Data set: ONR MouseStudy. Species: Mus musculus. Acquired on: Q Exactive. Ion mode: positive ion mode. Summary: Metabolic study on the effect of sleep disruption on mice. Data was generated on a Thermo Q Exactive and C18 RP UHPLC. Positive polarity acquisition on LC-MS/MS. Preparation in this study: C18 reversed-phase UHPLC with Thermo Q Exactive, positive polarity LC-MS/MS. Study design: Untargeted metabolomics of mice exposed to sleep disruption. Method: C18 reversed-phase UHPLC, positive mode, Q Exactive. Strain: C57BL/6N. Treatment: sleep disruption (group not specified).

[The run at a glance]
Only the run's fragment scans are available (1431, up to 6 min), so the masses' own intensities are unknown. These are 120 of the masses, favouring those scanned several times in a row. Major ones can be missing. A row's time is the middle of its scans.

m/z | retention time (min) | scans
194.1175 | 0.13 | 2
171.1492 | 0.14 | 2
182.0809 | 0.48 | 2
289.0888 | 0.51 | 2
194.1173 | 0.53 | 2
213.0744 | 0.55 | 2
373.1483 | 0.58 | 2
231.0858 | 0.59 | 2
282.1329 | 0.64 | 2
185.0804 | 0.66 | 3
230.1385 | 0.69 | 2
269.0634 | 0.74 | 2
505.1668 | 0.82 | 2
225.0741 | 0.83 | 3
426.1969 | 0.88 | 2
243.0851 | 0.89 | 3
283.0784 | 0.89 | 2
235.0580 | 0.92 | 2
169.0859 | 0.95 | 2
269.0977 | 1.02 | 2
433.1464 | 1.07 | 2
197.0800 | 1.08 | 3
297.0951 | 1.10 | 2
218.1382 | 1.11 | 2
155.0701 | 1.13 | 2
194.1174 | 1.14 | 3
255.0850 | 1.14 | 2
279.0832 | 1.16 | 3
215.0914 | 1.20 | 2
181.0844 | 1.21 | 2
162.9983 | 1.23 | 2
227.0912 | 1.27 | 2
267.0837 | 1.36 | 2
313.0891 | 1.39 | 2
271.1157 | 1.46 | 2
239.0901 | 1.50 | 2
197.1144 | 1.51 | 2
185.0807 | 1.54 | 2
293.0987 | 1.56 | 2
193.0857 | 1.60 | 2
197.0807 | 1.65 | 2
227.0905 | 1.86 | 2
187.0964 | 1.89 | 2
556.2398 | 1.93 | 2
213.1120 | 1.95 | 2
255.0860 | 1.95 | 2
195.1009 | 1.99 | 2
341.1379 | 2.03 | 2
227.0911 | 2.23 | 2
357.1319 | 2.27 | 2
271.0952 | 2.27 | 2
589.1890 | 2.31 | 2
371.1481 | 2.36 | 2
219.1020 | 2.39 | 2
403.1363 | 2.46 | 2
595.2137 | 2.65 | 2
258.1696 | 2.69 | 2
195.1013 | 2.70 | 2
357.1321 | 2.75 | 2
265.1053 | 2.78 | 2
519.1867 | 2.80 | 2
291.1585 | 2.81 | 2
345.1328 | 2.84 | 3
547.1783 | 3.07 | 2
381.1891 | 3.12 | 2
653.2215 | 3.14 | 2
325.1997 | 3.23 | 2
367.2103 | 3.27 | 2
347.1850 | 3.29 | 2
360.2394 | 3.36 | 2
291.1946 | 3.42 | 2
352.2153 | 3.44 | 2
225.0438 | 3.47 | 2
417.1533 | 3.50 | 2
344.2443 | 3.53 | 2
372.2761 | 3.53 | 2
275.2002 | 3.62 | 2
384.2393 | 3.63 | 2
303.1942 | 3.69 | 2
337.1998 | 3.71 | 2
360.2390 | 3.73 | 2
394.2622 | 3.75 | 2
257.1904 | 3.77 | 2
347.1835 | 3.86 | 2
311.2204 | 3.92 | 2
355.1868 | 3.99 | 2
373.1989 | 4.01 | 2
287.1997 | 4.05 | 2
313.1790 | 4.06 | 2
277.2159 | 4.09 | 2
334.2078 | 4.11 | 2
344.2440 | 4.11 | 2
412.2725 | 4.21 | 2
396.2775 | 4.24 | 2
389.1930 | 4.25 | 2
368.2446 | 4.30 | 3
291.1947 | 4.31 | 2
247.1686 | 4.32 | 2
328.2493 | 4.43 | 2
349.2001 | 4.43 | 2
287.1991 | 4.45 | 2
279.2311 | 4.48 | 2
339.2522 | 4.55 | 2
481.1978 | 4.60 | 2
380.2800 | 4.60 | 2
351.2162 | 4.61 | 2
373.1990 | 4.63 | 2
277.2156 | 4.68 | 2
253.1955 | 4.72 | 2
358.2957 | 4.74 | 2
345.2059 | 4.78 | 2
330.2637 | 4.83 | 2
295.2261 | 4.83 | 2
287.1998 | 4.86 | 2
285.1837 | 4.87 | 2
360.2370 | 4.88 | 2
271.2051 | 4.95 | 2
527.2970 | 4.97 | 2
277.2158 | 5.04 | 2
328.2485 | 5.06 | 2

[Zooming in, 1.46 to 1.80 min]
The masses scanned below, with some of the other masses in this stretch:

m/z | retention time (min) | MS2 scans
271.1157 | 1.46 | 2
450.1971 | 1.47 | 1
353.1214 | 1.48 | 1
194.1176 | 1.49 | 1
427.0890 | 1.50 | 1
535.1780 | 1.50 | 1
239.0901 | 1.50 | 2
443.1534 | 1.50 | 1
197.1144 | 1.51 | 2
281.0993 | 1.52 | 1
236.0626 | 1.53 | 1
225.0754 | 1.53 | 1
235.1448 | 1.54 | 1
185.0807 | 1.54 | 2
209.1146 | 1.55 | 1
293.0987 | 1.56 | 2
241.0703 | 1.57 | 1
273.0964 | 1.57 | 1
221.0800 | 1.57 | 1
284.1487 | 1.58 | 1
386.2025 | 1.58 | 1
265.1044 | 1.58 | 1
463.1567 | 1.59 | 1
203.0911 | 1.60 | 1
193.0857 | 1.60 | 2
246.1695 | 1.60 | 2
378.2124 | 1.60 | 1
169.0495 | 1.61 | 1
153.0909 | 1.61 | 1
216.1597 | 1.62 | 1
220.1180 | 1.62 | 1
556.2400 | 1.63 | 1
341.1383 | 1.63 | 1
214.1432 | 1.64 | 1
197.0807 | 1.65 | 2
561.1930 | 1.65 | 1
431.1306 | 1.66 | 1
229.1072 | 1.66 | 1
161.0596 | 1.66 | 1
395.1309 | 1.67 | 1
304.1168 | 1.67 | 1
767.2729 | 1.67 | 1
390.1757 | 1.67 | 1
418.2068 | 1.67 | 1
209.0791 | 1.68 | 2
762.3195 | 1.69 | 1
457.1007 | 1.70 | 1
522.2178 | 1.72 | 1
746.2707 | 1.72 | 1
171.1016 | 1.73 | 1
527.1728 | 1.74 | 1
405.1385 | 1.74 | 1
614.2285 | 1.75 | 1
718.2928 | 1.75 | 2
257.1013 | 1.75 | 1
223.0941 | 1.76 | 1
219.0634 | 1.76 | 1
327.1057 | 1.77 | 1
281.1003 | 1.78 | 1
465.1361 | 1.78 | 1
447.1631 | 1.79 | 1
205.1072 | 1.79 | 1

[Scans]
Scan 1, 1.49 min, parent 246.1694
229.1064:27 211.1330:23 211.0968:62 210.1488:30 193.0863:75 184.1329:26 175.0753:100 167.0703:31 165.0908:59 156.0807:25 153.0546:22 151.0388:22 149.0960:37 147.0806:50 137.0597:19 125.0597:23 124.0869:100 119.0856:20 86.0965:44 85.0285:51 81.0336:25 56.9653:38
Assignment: Ion formula probably C12H24NO4+.

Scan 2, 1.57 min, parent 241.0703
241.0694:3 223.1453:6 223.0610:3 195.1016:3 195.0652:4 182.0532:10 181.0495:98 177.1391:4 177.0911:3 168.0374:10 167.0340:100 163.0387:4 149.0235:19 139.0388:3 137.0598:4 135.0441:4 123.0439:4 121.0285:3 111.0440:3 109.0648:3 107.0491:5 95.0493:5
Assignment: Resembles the [M+H]+ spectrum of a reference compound (COCC(=O)c1c(O)cc(O)cc1O, m/z 199.0601); the precursor differs by +C2H2O. So [M+H]+ of C11H12O6. The formula is firmer than the structure.
Annotated peaks: m/z 107.0491 C7H7O+; m/z 111.0440 C6H7O2+; m/z 121.0285 C7H5O2+; m/z 123.0439 C7H7O2+; m/z 135.0441 C8H7O2+; m/z 139.0388 C7H7O3+; m/z 149.0235 C8H5O3+ (C3H8O3 lost); m/z 163.0387 C9H7O3+ (C2H6O3 lost); m/z 167.0340 C8H7O4+ (C3H6O2 lost); m/z 181.0495 C9H9O4+ (C2H4O2 lost); m/z 195.0652 C10H11O4+ (CH2O2 lost); m/z 223.0610 C11H11O5+ (H2O lost); m/z 241.0694 C11H13O6+ (precursor)

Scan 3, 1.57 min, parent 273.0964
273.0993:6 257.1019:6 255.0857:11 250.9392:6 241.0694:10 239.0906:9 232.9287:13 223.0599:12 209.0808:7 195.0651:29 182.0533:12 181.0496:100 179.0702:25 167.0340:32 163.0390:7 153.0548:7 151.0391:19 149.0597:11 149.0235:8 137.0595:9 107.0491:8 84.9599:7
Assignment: C12H17O7+; most likely C12H16O7 as [M+H]+. No structure assigned.
Annotated peaks: m/z 107.0491 C7H7O+; m/z 137.0595 C8H9O2+; m/z 149.0235 C8H5O3+; m/z 149.0597 C9H9O2+; m/z 151.0391 C8H7O3+; m/z 153.0548 C8H9O3+; m/z 163.0390 C9H7O3+; m/z 167.0340 C8H7O4+; m/z 179.0702 C10H11O3+ (C2H6O4 lost); m/z 181.0496 C9H9O4+ (C3H8O3 lost); m/z 195.0651 C10H11O4+ (C2H6O3 lost); m/z 209.0808 C11H13O4+ (CH2O2 + H2O lost); m/z 223.0599 C11H11O5+; m/z 241.0694 C11H13O6+ (CH4O lost); m/z 255.0857 C12H15O6+ (H2O lost); m/z 273.0993 C12H17O7+ (precursor)

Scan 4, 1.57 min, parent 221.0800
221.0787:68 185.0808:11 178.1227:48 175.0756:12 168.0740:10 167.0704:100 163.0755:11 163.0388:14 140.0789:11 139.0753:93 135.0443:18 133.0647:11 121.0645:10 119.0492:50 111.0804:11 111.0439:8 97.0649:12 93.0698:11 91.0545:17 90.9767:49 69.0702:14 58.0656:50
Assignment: Mass differences fit CH2O2 to 175.0756. Small ions: 97.0649 C6H9O+, 93.0698 C7H9+, 91.0545 C7H7+, 69.0702 C5H9+, 58.0656 C3H8N+. Commonly read as 91.0545 (benzyl or tropylium), though other structures fit.

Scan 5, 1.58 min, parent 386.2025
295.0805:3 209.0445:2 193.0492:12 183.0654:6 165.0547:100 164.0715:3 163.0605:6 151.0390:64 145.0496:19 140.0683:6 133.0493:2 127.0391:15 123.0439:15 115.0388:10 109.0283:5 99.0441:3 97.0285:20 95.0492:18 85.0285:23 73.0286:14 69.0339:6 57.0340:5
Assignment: Small ions: 127.0391 C6H7O3+, 115.0388 C5H7O3+, 97.0285 C5H5O2+, 95.0492 C6H7O+, 85.0285 C4H5O2+, 73.0286 C3H5O2+, 69.0339 C4H5O+.

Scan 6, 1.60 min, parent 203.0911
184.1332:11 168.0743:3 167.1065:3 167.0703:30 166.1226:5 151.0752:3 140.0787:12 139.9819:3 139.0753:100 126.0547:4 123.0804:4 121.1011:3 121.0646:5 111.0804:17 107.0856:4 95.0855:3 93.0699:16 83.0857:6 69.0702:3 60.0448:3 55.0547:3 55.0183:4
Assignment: C9H15O5+; most likely C9H14O5 as [M+H]+. No structure assigned.
Annotated peaks: m/z 55.0183 C3H3O+; m/z 83.0857 C6H11+; m/z 93.0699 C7H9+; m/z 107.0856 C8H11+ (CH4O5 lost); m/z 111.0804 C7H11O+ (C2H4O4 lost); m/z 121.0646 C8H9O+; m/z 139.0753 C8H11O2+ (CH2O2 + H2O lost); m/z 167.0703 C9H11O3+ (2 H2O lost)

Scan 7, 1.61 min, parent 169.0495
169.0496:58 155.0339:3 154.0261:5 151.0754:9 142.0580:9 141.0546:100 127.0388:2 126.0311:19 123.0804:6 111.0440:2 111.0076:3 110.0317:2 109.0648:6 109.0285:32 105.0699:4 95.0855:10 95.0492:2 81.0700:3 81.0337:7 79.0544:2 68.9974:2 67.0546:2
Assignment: C8H9O4+; most likely C8H8O4 as [M+H]+. No structure assigned.
Annotated peaks: m/z 81.0337 C5H5O+ (C3H4O3 lost); m/z 109.0285 C6H5O2+ (C2H4O2 lost); m/z 126.0311 C6H6O3+•; m/z 141.0546 C7H9O3+ (CO lost); m/z 169.0496 C8H9O4+ (precursor)

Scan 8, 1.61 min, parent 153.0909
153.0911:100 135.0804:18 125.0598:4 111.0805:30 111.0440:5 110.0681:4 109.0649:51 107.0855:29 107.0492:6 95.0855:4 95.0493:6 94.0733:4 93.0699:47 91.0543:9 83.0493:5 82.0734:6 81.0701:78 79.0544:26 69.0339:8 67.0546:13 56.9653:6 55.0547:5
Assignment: The ion is C9H13O2+.
Annotated peaks: m/z 55.0547 C4H7+ (C5H6O2 lost); m/z 67.0546 C5H7+ (C4H6O2 lost); m/z 69.0339 C4H5O+ (C5H8O lost); m/z 79.0544 C6H7+ (C3H6O2 lost); m/z 81.0701 C6H9+ (C3H4O2 lost); m/z 83.0493 C5H7O+ (C4H6O lost); m/z 91.0543 C7H7+ (C2H6O2 lost); m/z 93.0699 C7H9+ (C2H4O2 lost); m/z 95.0493 C6H7O+ (C3H6O lost); m/z 95.0855 C7H11+ (C2H2O2 lost); m/z 107.0492 C7H7O+ (C2H6O lost); m/z 107.0855 C8H11+ (CH2O2 lost); m/z 109.0649 C7H9O+ (C2H4O lost); m/z 111.0440 C6H7O2+ (C3H6 lost); m/z 111.0805 C7H11O+ (C2H2O lost); m/z 125.0598 C7H9O2+ (C2H4 lost); m/z 135.0804 C9H11O+ (H2O lost); m/z 153.0911 C9H13O2+ (precursor)

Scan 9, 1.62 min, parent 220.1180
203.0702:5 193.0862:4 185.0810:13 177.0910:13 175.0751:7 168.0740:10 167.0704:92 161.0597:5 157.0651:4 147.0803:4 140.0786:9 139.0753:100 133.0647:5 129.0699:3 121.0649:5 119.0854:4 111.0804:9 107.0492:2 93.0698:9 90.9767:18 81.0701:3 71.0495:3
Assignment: Appears at about the same time as scan 6, and together they fit one molecule, C9H14O5, as [M+H]+ there and [M+NH4]+ here. So this ion is probably C9H18NO5+.
Annotated peaks: m/z 93.0698 C7H9+; m/z 111.0804 C7H11O+; m/z 121.0649 C8H9O+; m/z 139.0753 C8H11O2+; m/z 167.0704 C9H11O3+ (2 H2O + NH3 lost); m/z 185.0810 C9H13O4+ (H2O + NH3 lost)
Possible structures for C9H14O5 [M+NH4]+ (probability): 4-oxononanedioic acid, O=C(O)CCCCC(=O)CCC(=O)O: 5%; 5-oxononanedioic acid, O=C(O)CCCC(=O)CCCC(=O)O: 5%; something else: 90%

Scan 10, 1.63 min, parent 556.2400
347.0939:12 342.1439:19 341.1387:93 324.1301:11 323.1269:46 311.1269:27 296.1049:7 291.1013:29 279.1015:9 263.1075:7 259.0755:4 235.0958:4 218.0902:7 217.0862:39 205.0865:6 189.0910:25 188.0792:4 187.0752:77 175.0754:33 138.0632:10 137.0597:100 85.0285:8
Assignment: [M+NH4]+ of C26H34O12: COc1cc(C(O)C2COC(c3ccc(OC4OC(CO)C(O)C(O)C4O)c(OC)c3)C2CO)ccc1O, or an isomer much like it.
Annotated peaks: m/z 85.0285 C4H5O2+; m/z 137.0597 C8H9O2+; m/z 175.0754 C11H11O2+; m/z 187.0752 C12H11O2+; m/z 189.0910 C12H13O2+; m/z 205.0865 C12H13O3+; m/z 217.0862 C13H13O3+; m/z 235.0958 C13H15O4+; m/z 259.0755 C18H11O2+; m/z 263.1075 C18H15O2+; m/z 279.1015 C18H15O3+; m/z 291.1013 C19H15O3+
Possible structures for C26H34O12 [M+NH4]+ (probability): olivil 4-O-glucopyranoside, COc1cc(CC2(O)COC(c3ccc(OC4OC(CO)C(O)C(O)C4O)c(OC)c3)C2CO)ccc1O: 8%; COc1cc(C(O)C2COC(c3ccc(OC4OC(CO)C(O)C(O)C4O)c(OC)c3)C2CO)ccc1O: 8%; Olivil 4'-O-glucoside, COc1cc(C2OCC(O)(Cc3ccc(OC4OC(CO)C(O)C(O)C4O)c(OC)c3)C2CO)ccc1O: 6%; COc1cc2c(cc1O)CC(O)(CO)C(CO)C2c1ccc(OC2OC(CO)C(O)C(O)C2O)c(OC)c1: 5%; Tanegoside (Not validated), COc1cc(C2OCC(C(OC3OC(CO)C(O)C(O)C3O)c3ccc(O)c(OC)c3)C2CO)ccc1O: 4%; something else: 69%

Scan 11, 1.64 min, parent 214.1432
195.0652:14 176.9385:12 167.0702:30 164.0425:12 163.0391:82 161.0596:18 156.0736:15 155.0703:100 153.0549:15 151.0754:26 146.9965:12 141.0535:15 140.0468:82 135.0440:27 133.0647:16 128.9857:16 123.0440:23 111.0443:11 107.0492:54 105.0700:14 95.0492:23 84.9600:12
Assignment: C11H20NO3+; most likely C11H16O3 as [M+NH4]+. No structure assigned.
Annotated peaks: m/z 95.0492 C6H7O+; m/z 105.0700 C8H9+; m/z 107.0492 C7H7O+; m/z 111.0443 C6H7O2+; m/z 133.0647 C9H9O+; m/z 140.0468 C7H8O3+•; m/z 151.0754 C9H11O2+; m/z 155.0703 C8H11O3+ (C3H9N lost)

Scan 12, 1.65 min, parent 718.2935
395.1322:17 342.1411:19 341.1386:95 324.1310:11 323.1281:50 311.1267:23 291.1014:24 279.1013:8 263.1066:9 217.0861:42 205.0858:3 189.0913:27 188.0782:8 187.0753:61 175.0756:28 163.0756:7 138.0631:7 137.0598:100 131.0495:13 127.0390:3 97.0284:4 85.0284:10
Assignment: C32H48NO17+; most likely C32H44O17 as [M+NH4]+. No structure assigned. Class: Lignan glycosides.
Annotated peaks: m/z 85.0284 C4H5O2+; m/z 131.0495 C9H7O+; m/z 137.0598 C8H9O2+; m/z 163.0756 C10H11O2+; m/z 175.0756 C11H11O2+; m/z 187.0753 C12H11O2+; m/z 189.0913 C12H13O2+; m/z 217.0861 C13H13O3+; m/z 263.1066 C18H15O2+; m/z 279.1013 C18H15O3+; m/z 291.1014 C19H15O3+; m/z 311.1267 C19H19O4+; m/z 323.1281 C20H19O4+; m/z 341.1386 C20H21O5+; m/z 395.1322 C19H23O9+

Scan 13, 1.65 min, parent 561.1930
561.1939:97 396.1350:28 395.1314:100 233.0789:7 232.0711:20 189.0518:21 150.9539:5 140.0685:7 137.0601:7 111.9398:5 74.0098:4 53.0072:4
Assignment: C26H34NaO12+; most likely C26H34O12 as [M+Na]+. No structure assigned.
Annotated peaks: m/z 137.0601 C8H9O2+; m/z 189.0518 C9H10NaO3+; m/z 232.0711 C11H13NaO4+•; m/z 233.0789 C11H14NaO4+; m/z 395.1314 C17H24NaO9+; m/z 561.1939 C26H34NaO12+ (precursor)

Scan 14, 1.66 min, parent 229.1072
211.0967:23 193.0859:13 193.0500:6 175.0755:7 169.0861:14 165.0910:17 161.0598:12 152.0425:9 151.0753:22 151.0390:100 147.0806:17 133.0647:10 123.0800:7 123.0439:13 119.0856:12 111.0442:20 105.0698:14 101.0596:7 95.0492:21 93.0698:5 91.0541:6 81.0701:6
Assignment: The ion is C11H17O5+.
Annotated peaks: m/z 81.0701 C6H9+; m/z 91.0541 C7H7+; m/z 93.0698 C7H9+; m/z 95.0492 C6H7O+; m/z 101.0596 C5H9O2+; m/z 105.0698 C8H9+; m/z 111.0442 C6H7O2+; m/z 119.0856 C9H11+; m/z 123.0439 C7H7O2+; m/z 123.0800 C8H11O+; m/z 133.0647 C9H9O+; m/z 147.0806 C10H11O+; m/z 151.0390 C8H7O3+; m/z 151.0753 C9H11O2+ (C2H6O3 lost); m/z 161.0598 C10H9O2+; m/z 165.0910 C10H13O2+ (CH2O2 + H2O lost); m/z 169.0861 C9H13O3+ (C2H4O2 lost); m/z 175.0755 C11H11O2+ (3 H2O lost); m/z 193.0859 C11H13O3+ (2 H2O lost); m/z 211.0967 C11H15O4+ (H2O lost)

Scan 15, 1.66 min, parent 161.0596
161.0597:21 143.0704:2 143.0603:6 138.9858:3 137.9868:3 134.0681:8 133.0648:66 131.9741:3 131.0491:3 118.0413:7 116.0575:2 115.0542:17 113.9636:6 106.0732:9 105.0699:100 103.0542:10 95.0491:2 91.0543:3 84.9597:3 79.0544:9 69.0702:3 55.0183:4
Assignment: The ion is C10H9O2+.
Annotated peaks: m/z 55.0183 C3H3O+; m/z 79.0544 C6H7+ (C4H2O2 lost); m/z 103.0542 C8H7+ (C2H2O2 lost); m/z 105.0699 C8H9+ (C2O2 lost); m/z 115.0542 C9H7+ (CH2O2 lost); m/z 133.0648 C9H9O+ (CO lost); m/z 161.0597 C10H9O2+ (precursor)

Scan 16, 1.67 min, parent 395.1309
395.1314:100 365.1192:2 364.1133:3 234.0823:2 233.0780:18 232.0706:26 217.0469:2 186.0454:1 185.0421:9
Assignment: Neutral formula C17H24O9 ([M+Na]+); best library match Syringin, SMILES c1(OC)cc(C=CCO)cc(OC)c1OC1OC(CO)C(O)C(O)C1O. Isomers are not excluded.
Annotated peaks: m/z 185.0421 C6H10NaO5+; m/z 217.0469 C10H10NaO4+; m/z 232.0706 C11H13NaO4+•; m/z 233.0780 C11H14NaO4+; m/z 364.1133 C16H21NaO8+•; m/z 365.1192 C16H22NaO8+ (CH2O lost); m/z 395.1314 C17H24NaO9+ (precursor)

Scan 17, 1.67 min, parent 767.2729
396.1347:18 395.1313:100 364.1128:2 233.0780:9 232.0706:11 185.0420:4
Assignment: Elutes with scan 16, and the two masses fit one molecule, C17H24O9, as [M+Na]+ there and [2M+Na]+ here. That would make the ion C34H48NaO18+.
Annotated peaks: m/z 185.0420 C6H10NaO5+; m/z 232.0706 C11H13NaO4+•; m/z 233.0780 C11H14NaO4+; m/z 395.1313 C17H24NaO9+

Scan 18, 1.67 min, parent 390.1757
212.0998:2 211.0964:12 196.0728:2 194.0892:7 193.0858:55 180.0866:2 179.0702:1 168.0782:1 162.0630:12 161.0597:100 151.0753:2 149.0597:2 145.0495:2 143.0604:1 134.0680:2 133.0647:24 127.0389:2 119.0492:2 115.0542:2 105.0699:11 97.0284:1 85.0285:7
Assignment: Elutes with scan 16, and together they fit one molecule, C17H24O9, as [M+Na]+ there and [M+NH4]+ here. [M+NH4]+ of Syringin (C17H24O9); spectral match. COc1cc(C=CCO)cc(OC)c1OC1OC(CO)C(O)C(O)C1O A positional isomer or stereoisomer could give the same spectrum.
Annotated peaks: m/z 85.0285 C4H5O2+; m/z 97.0284 C5H5O2+; m/z 105.0699 C8H9+; m/z 115.0542 C9H7+; m/z 119.0492 C8H7O+; m/z 127.0389 C6H7O3+; m/z 133.0647 C9H9O+; m/z 145.0495 C6H9O4+; m/z 149.0597 C9H9O2+; m/z 151.0753 C9H11O2+; m/z 161.0597 C10H9O2+; m/z 179.0702 C10H11O3+; m/z 193.0858 C11H13O3+; m/z 211.0964 C11H15O4+

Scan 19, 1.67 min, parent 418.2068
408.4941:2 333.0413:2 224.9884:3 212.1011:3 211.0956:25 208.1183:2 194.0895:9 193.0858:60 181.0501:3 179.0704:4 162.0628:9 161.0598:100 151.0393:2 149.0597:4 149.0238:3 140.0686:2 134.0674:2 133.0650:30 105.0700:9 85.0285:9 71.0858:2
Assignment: C19H32NO9+; most likely C19H28O9 as [M+NH4]+. No structure assigned.
Annotated peaks: m/z 85.0285 C4H5O2+; m/z 105.0700 C8H9+; m/z 133.0650 C9H9O+; m/z 149.0597 C9H9O2+; m/z 161.0598 C10H9O2+; m/z 193.0858 C11H13O3+; m/z 211.0956 C11H15O4+

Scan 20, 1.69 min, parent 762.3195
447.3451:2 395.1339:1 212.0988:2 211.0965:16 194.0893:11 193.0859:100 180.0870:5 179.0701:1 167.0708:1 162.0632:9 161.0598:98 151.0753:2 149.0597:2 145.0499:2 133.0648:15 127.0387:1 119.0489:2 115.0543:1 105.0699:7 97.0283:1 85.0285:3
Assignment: C34H52NO18+; most likely C34H48O18 as [M+NH4]+. No structure assigned.
Annotated peaks: m/z 105.0699 C8H9+; m/z 133.0648 C9H9O+; m/z 161.0598 C10H9O2+; m/z 180.0870 C6H14NO5+; m/z 193.0859 C11H13O3+; m/z 211.0965 C11H15O4+

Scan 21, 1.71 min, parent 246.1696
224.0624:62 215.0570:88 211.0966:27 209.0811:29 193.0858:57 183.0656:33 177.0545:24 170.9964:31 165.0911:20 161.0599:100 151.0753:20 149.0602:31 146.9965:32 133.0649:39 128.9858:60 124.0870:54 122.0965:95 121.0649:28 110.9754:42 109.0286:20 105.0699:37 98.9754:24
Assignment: Ion formula probably C12H24NO4+. Much of the strong signal is not assigned to this ion.

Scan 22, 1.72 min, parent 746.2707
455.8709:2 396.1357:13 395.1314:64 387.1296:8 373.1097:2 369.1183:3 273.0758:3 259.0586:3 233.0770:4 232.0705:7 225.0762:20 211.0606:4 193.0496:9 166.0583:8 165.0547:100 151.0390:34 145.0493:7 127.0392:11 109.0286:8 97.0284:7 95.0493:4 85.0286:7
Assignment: C29H48NO21+; most likely C29H44O21 as [M+NH4]+. No structure assigned.
Annotated peaks: m/z 85.0286 C4H5O2+; m/z 97.0284 C5H5O2+; m/z 109.0286 C6H5O2+; m/z 127.0392 C6H7O3+; m/z 145.0493 C6H9O4+; m/z 151.0390 C8H7O3+; m/z 165.0547 C9H9O3+; m/z 193.0496 C10H9O4+; m/z 225.0762 C11H13O5+; m/z 387.1296 C17H23O10+

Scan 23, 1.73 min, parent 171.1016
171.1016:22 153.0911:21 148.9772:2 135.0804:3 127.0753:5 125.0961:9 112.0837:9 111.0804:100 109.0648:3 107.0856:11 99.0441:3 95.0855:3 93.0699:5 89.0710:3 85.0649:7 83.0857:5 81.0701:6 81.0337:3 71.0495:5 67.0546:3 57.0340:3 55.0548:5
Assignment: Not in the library, but it fragments like 6-[(2Z)-pent-2-en-1-yl]oxan-2-one (CCC=CCC1CCCC(=O)O1) offset by +1.9793 = +O -CH2. That gives C9H14O3 ([M+H]+). The scaffold is a hypothesis.
Annotated peaks: m/z 55.0548 C4H7+; m/z 57.0340 C3H5O+; m/z 67.0546 C5H7+; m/z 71.0495 C4H7O+; m/z 81.0337 C5H5O+ (C4H10O2 lost); m/z 81.0701 C6H9+ (C3H6O3 lost); m/z 83.0857 C6H11+ (C3H4O3 lost); m/z 85.0649 C5H9O+ (C4H6O2 lost); m/z 93.0699 C7H9+ (C2H6O3 lost); m/z 95.0855 C7H11+ (C2H4O3 lost); m/z 99.0441 C5H7O2+ (C4H8O lost); m/z 107.0856 C8H11+ (CH2O2 + H2O lost); m/z 109.0648 C7H9O+ (C2H6O2 lost); m/z 111.0804 C7H11O+ (C2H4O2 lost); m/z 125.0961 C8H13O+ (CH2O2 lost); m/z 127.0753 C7H11O2+ (C2H4O lost); m/z 135.0804 C9H11O+ (2 H2O lost); m/z 153.0911 C9H13O2+ (H2O lost); m/z 171.1016 C9H15O3+ (precursor)

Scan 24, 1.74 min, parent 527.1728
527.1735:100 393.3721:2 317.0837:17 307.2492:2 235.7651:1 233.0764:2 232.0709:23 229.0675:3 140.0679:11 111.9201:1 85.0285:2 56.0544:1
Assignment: The ion is C22H32NaO13+.
Annotated peaks: m/z 85.0285 C4H5O2+; m/z 229.0675 C8H14NaO6+; m/z 232.0709 C11H13NaO4+•; m/z 317.0837 C11H18NaO9+; m/z 527.1735 C22H32NaO13+ (precursor)
Possible structures for C22H32O13 [M+Na]+ (probability): Tinosinen, COc1cc(C=CCO)cc(OC)c1OC1OC(CO)C(O)C(OC2OCC(O)(CO)C2O)C1O: 16%; COc1cc(C=CCO)cc(OC)c1OC1OC(CO)C(O)C(O)C1OC1OCC(O)(CO)C1O: 9%; COc1cc(C=CCO)cc(OC)c1OC1OC(CO)C(O)C(OC2OCC(O)(OC)C2O)C1O: 5%; COc1cc(C=CCO)cc(OC)c1OC1OCC(O)(COC2OC(CO)C(O)C(O)C2O)C1O: 4%; something else: 66%

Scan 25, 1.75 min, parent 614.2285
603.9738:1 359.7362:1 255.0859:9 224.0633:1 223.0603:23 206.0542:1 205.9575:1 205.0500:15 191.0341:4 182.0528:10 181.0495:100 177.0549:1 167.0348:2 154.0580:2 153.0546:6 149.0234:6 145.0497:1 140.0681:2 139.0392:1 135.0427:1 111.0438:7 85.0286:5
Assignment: C24H40NO17+; most likely C24H36O17 as [M+NH4]+. No structure assigned.
Annotated peaks: m/z 85.0286 C4H5O2+; m/z 111.0438 C6H7O2+; m/z 149.0234 C8H5O3+; m/z 153.0546 C8H9O3+; m/z 181.0495 C9H9O4+; m/z 205.0500 C11H9O4+; m/z 223.0603 C11H11O5+; m/z 255.0859 C12H15O6+

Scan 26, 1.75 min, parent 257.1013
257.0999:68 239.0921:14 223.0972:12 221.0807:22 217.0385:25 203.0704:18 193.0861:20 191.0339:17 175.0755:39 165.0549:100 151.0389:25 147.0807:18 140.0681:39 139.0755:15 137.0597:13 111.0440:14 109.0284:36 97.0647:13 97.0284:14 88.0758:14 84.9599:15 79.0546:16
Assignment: Mass differences fit 2 H2O to 221.0807, 3 H2O to 203.0704, CH2O2 + H2O to 193.0861, C6H10O4 to 111.0440. Small ions: 88.0758 C4H10NO+, 79.0546 C6H7+.

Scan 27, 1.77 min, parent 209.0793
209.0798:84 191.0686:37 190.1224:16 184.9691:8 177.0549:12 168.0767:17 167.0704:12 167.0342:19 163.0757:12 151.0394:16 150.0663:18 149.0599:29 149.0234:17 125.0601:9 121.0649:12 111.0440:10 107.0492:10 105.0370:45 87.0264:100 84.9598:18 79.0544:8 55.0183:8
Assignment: Ion formula probably C11H13O4+. This scan alone may not settle the call.

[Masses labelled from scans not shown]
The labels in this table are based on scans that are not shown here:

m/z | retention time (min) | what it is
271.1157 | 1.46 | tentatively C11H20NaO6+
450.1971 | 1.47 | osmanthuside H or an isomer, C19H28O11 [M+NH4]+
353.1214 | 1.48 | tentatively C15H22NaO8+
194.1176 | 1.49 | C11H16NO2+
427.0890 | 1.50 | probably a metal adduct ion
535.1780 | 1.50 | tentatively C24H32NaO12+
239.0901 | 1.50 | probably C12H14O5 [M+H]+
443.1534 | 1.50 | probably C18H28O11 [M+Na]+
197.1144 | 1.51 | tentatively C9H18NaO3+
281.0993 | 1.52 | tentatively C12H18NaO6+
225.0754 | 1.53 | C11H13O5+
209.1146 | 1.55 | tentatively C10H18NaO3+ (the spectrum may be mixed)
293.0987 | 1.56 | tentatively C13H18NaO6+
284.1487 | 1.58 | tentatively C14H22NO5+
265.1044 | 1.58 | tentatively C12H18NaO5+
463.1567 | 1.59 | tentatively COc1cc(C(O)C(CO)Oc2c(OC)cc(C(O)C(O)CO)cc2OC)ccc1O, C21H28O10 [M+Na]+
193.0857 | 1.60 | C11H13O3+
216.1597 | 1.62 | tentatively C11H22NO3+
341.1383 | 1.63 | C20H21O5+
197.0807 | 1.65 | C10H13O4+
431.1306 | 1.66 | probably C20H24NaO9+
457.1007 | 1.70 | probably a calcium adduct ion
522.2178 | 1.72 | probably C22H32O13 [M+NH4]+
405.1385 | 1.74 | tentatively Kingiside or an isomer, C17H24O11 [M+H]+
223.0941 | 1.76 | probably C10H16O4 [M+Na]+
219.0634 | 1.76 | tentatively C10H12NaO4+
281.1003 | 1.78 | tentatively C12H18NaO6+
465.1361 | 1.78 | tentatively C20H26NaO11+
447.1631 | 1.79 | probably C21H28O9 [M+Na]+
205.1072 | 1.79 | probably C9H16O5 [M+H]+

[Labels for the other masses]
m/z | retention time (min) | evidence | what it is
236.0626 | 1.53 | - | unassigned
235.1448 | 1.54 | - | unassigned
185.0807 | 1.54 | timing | probably [M+H-H2O]+ of the molecule that gives 203.0911 (C9H14O5)
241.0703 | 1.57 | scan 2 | probably C11H12O6 [M+H]+
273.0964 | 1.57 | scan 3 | probably C12H16O7 [M+H]+
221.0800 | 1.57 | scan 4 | unassigned
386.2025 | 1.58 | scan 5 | unassigned
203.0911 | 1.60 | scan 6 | probably C9H14O5 [M+H]+
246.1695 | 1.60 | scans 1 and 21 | tentatively C12H24NO4+
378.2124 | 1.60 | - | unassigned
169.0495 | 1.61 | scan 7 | probably C8H8O4 [M+H]+
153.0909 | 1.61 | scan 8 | C9H13O2+
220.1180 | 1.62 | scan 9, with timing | probably [M+NH4]+ of the molecule that gives 203.0911 (C9H14O5)
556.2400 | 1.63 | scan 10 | COc1cc(C(O)C2COC(c3ccc(OC4OC(CO)C(O)C(O)C4O)c(OC)c3)C2CO)ccc1O or an isomer, C26H34O12 [M+NH4]+
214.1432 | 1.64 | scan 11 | probably C11H16O3 [M+NH4]+
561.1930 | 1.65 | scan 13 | probably C26H34O12 [M+Na]+
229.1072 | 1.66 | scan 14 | C11H17O5+
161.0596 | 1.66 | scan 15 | C10H9O2+
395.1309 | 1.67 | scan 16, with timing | probably [M+Na]+ of the molecule that gives 390.1757 (putatively Syringin or an isomer)
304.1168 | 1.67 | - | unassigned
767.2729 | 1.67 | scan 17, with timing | probably [2M+Na]+ of the molecule that gives 390.1757 (putatively Syringin or an isomer)
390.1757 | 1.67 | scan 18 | putatively Syringin or an isomer, C17H24O9 [M+NH4]+
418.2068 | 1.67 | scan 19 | probably C19H28O9 [M+NH4]+
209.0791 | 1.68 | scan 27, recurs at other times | tentatively C11H13O4+ (perhaps background, or a peak's tail)
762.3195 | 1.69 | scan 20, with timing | probably [2M+NH4]+ of the molecule that gives 390.1757 (putatively Syringin or an isomer)
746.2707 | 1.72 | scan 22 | probably C29H44O21 [M+NH4]+
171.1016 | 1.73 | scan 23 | probably C9H14O3 [M+H]+
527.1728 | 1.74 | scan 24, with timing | probably [M+Na]+ of the molecule that gives 522.2178 (C22H32O13)
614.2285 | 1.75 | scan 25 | probably C24H36O17 [M+NH4]+
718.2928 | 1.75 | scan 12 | probably C32H44O17 [M+NH4]+
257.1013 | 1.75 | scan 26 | unassigned
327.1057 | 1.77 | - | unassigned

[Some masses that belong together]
- At 1.60 min, 3 masses probably come from one molecule, C9H14O5: 203.0911 [M+H]+, 220.1180 [M+NH4]+ and 185.0807 [M+H-H2O]+.
- At 1.67 min, 4 masses probably come from one molecule, putatively Syringin or an isomer (C17H24O9): 390.1757 [M+NH4]+, 395.1309 [M+Na]+, 767.2729 [2M+Na]+ and 762.3195 [2M+NH4]+.
- At 1.72 min, 2 masses probably come from one molecule, C22H32O13: 522.2178 [M+NH4]+ and 527.1728 [M+Na]+.